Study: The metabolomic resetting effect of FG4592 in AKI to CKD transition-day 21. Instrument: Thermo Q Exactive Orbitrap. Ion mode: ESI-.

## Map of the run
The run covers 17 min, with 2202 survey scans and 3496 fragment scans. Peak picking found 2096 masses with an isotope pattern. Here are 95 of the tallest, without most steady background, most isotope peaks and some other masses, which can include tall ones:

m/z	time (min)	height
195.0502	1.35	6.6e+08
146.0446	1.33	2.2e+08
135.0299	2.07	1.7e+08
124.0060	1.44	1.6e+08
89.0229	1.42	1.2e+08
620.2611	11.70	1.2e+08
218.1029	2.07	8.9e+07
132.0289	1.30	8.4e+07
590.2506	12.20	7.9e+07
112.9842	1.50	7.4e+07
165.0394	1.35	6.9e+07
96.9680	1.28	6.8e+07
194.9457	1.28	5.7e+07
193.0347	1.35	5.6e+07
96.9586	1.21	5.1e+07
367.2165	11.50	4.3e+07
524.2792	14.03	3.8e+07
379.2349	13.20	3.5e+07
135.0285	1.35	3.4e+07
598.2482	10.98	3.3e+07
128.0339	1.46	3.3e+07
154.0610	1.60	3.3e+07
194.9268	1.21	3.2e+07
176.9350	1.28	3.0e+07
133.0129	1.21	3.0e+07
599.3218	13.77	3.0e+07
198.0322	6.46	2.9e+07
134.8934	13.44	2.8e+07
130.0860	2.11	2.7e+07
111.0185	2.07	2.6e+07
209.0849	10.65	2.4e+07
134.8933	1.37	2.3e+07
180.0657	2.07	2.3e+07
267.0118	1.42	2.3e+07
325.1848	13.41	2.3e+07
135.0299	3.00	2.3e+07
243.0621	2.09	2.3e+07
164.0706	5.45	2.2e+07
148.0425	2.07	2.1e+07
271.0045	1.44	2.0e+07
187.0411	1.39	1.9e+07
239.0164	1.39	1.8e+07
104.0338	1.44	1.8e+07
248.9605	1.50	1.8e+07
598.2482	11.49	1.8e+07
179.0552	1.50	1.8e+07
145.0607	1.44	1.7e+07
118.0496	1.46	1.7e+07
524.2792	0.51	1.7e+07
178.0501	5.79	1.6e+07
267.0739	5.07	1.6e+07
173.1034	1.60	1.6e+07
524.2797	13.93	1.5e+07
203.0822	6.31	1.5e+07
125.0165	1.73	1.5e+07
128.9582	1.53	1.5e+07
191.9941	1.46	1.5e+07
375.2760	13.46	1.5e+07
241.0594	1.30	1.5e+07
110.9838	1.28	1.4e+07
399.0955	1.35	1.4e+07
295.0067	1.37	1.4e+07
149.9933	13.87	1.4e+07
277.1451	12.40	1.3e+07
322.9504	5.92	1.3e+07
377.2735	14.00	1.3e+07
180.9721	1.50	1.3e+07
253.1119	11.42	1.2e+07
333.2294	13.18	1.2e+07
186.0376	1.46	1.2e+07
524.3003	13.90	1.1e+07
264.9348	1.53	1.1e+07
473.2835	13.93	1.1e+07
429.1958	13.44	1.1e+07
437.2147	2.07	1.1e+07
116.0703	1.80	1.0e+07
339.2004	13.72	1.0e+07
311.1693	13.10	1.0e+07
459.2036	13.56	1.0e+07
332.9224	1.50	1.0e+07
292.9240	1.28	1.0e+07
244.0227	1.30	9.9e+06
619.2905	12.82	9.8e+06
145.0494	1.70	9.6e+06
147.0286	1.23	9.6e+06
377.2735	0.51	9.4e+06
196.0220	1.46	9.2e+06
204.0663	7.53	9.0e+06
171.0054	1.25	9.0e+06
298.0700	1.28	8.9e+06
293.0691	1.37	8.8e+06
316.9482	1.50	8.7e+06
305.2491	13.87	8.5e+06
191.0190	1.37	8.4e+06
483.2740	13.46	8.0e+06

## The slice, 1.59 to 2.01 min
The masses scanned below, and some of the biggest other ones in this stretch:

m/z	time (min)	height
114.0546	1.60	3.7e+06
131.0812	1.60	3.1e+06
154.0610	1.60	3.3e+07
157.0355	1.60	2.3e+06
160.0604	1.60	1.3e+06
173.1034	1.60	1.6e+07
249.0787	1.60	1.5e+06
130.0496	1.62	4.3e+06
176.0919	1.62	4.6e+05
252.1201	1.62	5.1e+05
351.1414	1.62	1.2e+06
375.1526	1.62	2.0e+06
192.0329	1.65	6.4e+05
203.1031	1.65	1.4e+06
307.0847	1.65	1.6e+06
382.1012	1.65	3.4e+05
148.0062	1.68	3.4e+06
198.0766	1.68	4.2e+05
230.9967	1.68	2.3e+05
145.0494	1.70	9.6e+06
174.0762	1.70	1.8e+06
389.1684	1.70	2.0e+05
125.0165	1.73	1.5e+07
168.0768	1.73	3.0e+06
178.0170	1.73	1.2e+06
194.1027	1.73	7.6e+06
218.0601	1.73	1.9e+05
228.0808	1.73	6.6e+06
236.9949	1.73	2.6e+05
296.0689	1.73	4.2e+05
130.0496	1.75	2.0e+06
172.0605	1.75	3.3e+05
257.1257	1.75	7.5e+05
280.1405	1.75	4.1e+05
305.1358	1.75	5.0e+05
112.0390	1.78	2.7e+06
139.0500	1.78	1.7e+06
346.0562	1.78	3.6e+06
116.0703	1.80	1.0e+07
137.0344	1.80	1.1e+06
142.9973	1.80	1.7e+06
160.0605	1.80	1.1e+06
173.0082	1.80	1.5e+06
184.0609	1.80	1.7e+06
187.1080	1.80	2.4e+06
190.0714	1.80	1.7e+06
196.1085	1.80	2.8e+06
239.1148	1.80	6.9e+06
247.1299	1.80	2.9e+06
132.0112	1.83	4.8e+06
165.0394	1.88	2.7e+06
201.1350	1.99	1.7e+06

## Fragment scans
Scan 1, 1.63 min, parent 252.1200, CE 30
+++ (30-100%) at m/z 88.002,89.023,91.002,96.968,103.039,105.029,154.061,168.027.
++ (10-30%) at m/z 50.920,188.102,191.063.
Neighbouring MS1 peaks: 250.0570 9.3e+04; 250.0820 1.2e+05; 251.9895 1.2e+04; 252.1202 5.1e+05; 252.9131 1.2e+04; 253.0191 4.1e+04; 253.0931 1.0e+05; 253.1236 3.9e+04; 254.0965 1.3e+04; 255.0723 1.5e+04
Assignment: Losses from the precursor: CH2O2 + H2O to 188.102. Low-mass fragments fit 103.039 C4H7O3-, 89.023 C3H5O3-.

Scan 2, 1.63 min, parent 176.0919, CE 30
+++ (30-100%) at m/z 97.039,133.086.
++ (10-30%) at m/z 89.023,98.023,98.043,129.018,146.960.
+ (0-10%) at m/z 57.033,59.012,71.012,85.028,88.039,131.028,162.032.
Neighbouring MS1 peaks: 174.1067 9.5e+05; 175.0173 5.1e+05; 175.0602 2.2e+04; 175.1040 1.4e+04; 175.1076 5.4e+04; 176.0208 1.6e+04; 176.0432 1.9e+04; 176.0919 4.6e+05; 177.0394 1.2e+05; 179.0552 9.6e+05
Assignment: Losses from the precursor: HNCO to 133.086. Best ion formula, uncertain: C7H14NO4-. Another ion of the same compound would help confirm this.

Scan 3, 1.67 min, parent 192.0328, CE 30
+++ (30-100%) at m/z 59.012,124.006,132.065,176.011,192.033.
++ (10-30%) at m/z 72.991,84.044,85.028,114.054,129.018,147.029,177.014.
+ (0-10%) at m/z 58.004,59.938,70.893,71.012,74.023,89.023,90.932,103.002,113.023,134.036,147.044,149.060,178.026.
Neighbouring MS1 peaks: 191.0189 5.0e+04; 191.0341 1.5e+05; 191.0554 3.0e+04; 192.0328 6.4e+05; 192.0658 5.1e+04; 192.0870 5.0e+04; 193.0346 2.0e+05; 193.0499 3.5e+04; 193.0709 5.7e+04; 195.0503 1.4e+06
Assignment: Low-mass fragments fit 103.002 C3H3O4-, 89.023 C3H5O3-, 72.991 C2HO3-, 71.012 C3H3O2-, 59.012 C2H3O2-.

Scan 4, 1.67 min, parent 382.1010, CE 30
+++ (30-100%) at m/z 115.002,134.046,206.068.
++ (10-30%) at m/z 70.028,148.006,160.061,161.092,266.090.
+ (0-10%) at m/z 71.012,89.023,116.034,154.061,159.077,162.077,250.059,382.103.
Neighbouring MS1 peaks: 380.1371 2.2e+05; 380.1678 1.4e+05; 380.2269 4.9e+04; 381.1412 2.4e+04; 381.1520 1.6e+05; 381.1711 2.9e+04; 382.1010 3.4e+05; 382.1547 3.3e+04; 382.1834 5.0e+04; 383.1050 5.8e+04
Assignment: C14H17N5O8, [M-H]-: S-N6-succinyladenosine or an isomer (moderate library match). O=C(O)CC(Nc1ncnc2c1ncn2C1OC(CO)C(O)C1O)C(=O)O

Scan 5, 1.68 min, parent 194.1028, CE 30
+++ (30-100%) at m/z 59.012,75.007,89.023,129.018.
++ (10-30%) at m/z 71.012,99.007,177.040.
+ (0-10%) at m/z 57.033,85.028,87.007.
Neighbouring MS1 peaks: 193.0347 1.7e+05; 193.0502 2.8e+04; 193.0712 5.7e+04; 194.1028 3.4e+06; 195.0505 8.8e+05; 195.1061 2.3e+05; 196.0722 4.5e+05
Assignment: Ion formula C7H16NO5-; adduct and structure open. (p = 0.93).
Possible structures for C7H17NO5 [M-H]- (probability):
  meglumine, CNCC(O)C(O)C(O)C(O)CO, p=0.15
  6-aminoheptane-1,2,3,4,5-pentol, CC(N)C(O)C(O)C(O)C(O)CO, p=0.04
  other, p=0.81

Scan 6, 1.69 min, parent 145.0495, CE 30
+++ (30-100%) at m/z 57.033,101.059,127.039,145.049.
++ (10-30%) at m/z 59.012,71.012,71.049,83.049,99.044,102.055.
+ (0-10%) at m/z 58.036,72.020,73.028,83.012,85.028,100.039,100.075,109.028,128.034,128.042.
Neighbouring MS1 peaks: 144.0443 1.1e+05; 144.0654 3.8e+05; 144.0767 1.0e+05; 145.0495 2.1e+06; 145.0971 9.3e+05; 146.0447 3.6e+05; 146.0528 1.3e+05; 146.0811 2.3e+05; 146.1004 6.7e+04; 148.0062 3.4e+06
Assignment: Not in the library, but it fragments like 3-Hydroxyglutaric acid (O=C(O)CC(O)CC(=O)O) offset by -1.9793 = +CH2 -O. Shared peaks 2, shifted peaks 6. Likely C6H10O4, observed as [M-H]-. The formula is firmer than the structure.

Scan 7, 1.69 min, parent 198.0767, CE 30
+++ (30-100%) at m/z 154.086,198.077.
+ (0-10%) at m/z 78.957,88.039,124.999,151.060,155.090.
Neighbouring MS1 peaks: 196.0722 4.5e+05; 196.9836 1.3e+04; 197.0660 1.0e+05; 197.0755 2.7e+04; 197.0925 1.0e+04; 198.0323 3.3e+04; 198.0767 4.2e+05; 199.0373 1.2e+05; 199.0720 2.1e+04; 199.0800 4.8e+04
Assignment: Ion formula C9H12NO4-; adduct and structure open. (p = 0.95) Class: Carboxylic acids and derivatives.

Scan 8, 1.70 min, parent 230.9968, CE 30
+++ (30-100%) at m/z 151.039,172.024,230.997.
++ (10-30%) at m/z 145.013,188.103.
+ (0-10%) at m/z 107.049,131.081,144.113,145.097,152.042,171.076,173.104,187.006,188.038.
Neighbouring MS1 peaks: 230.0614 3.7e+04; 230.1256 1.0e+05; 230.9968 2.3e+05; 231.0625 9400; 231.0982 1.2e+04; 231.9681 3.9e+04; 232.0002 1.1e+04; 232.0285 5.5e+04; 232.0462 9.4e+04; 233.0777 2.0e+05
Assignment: Likely formula C8H8O6S ([M-H]-, ion C8H7O6S-). (p = 0.96)

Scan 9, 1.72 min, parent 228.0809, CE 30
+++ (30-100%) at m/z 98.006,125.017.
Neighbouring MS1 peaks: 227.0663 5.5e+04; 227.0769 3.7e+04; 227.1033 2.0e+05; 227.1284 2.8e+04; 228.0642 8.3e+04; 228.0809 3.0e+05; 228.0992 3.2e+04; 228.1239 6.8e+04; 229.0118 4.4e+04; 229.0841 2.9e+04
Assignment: Peaks explained: 125.017 C5H5N2S-, 98.006 C4H4NS-. Likely Ergothioneine, C[N+](C)(C)C(Cc1cnc([S-])[nH]1)C(=O)O (C9H15N3O2S, [M-H]-). (p = 0.83). Class: Carboxylic acids and derivatives.
Possible structures for C9H15N3O2S [M-H]- (probability):
  Ergothioneine, C[N+](C)(C)C(Cc1cnc([S-])[nH]1)C(=O)O, p=0.83
  other, p=0.17

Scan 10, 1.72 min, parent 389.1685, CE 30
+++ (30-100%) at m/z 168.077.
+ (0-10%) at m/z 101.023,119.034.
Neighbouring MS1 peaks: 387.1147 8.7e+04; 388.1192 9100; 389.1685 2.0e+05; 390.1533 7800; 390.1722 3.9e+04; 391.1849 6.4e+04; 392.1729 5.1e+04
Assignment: Tentative formulas, best first: C20H25N2O6- 0.18.

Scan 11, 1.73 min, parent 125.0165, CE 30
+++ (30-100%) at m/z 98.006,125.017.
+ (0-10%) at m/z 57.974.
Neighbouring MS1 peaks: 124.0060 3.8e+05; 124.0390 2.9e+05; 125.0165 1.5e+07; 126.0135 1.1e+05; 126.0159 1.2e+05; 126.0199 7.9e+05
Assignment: Assigned ions: 98.006 C4H4NS-, 57.974 CNS-. Ion formula C5H5N2S-; adduct and structure open. (p = 1.00)

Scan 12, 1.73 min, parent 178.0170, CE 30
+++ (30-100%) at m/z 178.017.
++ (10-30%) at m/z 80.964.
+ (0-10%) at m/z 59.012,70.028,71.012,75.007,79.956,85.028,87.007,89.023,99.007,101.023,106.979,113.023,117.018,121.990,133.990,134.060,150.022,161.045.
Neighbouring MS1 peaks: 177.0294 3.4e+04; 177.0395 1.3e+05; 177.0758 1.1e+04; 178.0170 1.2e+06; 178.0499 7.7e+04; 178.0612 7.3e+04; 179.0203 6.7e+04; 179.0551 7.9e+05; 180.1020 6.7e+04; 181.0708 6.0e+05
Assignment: Likely formula C5H9NO4S ([M-H]-, ion C5H8NO4S-). (p = 0.99). Class: Organic sulfonic acids and derivatives.
Possible structures for C5H9NO4S [M-H]- (probability):
  O=CC=CNCCS(=O)(=O)O (in silico), p=0.07
  2-(prop-2-enoylamino)ethanesulfonic acid, C=CC(=O)NCCS(=O)(=O)O, p=0.05
  1-(prop-2-enoylamino)ethanesulfonic acid, C=CC(=O)NC(C)S(=O)(=O)O, p=0.05
  C=CN(C=O)CCS(=O)(=O)O (in silico), p=0.04
  other, p=0.79

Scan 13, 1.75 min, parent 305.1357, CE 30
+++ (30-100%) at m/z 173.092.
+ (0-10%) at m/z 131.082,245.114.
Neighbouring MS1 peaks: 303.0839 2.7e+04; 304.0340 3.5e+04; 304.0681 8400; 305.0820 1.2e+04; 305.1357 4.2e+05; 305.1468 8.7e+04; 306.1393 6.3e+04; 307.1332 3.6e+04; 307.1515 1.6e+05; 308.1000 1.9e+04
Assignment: Losses from the precursor: C5H8O4 to 173.092.

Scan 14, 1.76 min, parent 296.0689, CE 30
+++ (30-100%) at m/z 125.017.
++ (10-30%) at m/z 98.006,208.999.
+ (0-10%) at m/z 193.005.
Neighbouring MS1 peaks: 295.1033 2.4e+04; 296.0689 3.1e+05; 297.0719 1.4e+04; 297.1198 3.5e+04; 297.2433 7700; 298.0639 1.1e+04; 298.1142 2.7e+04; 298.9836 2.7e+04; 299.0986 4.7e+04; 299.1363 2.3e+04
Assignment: Elutes with scan 9, and the two masses fit one molecule, C9H15N3O2S, as [M-H]- there and [M-H+HCOONa]- here. [M-H+HCOONa]- of C9H15N3O2S; best candidate, uncertain: Ergothioneine, C[N+](C)(C)C(Cc1cnc([S-])[nH]1)C(=O)O. Another ion of the same compound would help confirm this. (p = 0.61)

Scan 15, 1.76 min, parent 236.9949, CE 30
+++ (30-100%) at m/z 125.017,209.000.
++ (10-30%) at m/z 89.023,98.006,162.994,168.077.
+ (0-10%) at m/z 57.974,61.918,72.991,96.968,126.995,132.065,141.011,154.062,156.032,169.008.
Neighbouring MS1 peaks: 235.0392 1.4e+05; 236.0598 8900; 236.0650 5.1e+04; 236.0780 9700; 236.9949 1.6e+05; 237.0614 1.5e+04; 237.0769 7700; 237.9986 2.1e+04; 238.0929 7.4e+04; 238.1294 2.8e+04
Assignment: Losses from the precursor: CO to 209.000, C2H2O3 to 162.994. Tentative formulas, best first: C9H5N2O4S- 0.16.

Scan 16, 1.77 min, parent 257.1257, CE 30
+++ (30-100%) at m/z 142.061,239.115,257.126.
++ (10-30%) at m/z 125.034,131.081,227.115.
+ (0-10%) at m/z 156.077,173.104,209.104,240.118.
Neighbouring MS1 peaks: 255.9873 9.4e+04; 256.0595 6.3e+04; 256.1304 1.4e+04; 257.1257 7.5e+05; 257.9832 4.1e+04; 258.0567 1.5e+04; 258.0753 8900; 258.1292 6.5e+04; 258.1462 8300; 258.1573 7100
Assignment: Ion formula C10H17N4O4-; adduct and structure open. Another ion of the same compound would help confirm this. (p = 0.98)

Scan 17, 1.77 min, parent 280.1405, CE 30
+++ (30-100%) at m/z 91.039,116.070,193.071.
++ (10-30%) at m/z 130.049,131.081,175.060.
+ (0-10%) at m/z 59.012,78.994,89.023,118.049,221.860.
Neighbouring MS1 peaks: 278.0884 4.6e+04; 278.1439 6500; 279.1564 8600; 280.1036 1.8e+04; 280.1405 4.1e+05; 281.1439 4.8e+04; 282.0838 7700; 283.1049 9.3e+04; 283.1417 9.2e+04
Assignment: Low-mass fragments fit 118.049 C4H8NO3-, 116.070 C5H10NO2-, 91.039 C3H7O3-, 89.023 C3H5O3-, 59.012 C2H3O2-.

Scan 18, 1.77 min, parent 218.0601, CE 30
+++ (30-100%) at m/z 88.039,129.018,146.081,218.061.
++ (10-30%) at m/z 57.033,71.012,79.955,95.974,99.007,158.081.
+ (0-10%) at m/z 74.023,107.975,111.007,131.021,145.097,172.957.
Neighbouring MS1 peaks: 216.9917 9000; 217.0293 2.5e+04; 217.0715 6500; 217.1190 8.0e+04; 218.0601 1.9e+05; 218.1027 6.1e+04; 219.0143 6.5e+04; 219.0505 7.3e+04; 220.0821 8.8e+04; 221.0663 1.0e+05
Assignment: Tentative formulas, best first: C7H12N3O3S- 0.78. If right, neutral C7H13N3O3S, [M-H]-. Under C7H12N3O3S-: assigned ions: 146.081 C6H12NO3-, 99.007 C4H3O3-, 88.039 C3H6NO2-.

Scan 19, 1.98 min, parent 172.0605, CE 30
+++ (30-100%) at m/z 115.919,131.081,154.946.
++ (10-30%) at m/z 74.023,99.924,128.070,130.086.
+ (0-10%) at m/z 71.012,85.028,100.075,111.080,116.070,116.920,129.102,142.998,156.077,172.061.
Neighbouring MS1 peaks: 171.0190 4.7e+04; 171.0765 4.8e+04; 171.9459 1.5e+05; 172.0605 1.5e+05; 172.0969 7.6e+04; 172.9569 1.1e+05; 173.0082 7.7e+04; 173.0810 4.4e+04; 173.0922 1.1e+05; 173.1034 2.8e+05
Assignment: Best ion formula, uncertain: C7H10NO4-. May be an in-source fragment. Much of the strong signal is not assigned to this ion. The spectrum may be mixed.

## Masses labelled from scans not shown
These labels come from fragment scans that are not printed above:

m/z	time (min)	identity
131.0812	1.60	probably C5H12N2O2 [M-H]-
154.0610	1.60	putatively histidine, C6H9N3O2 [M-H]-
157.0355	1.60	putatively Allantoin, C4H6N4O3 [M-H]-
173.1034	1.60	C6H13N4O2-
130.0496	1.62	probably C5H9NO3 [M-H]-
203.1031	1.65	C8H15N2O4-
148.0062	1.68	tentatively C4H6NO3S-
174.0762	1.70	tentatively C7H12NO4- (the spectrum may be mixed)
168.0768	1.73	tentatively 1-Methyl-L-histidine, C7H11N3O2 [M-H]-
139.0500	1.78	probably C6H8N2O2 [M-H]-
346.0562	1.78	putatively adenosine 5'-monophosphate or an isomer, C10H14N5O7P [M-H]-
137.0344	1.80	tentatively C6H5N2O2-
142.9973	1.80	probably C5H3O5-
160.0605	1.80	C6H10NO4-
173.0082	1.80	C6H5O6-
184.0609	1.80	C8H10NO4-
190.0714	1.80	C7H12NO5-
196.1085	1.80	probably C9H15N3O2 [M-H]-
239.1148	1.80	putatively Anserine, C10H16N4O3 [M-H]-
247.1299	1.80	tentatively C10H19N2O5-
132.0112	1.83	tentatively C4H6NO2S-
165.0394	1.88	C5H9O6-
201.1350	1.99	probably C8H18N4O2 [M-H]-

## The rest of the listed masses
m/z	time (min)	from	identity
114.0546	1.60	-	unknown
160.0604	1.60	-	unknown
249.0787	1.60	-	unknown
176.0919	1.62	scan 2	tentatively C7H14NO4-
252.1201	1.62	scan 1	unknown
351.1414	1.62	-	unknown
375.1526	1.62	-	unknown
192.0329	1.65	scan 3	unknown
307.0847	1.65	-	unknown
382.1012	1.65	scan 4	tentatively S-N6-succinyladenosine or an isomer, C14H17N5O8 [M-H]-
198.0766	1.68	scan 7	C9H12NO4-
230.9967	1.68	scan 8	probably C8H8O6S [M-H]-
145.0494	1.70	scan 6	probably C6H10O4 [M-H]-
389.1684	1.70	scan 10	unknown
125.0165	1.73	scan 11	C5H5N2S-
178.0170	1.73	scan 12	probably C5H9NO4S [M-H]-
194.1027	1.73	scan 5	C7H16NO5-
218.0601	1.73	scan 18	unknown
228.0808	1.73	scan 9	likely Ergothioneine, C9H15N3O2S [M-H]-
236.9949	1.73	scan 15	unknown
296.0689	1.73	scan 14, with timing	probably [M-H+HCOONa]- of the molecule that gives 228.0808 (likely Ergothioneine)
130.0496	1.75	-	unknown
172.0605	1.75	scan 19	tentatively C7H10NO4- (the spectrum may be mixed)
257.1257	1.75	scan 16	probably C10H17N4O4-
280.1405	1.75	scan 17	unknown
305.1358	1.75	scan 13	unknown
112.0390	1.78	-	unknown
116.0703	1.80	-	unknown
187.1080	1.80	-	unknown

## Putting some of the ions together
- At 1.73 min, 2 masses probably come from one molecule, likely Ergothioneine (C9H15N3O2S): 228.0808 [M-H]- and 296.0689 [M-H+HCOONa]-.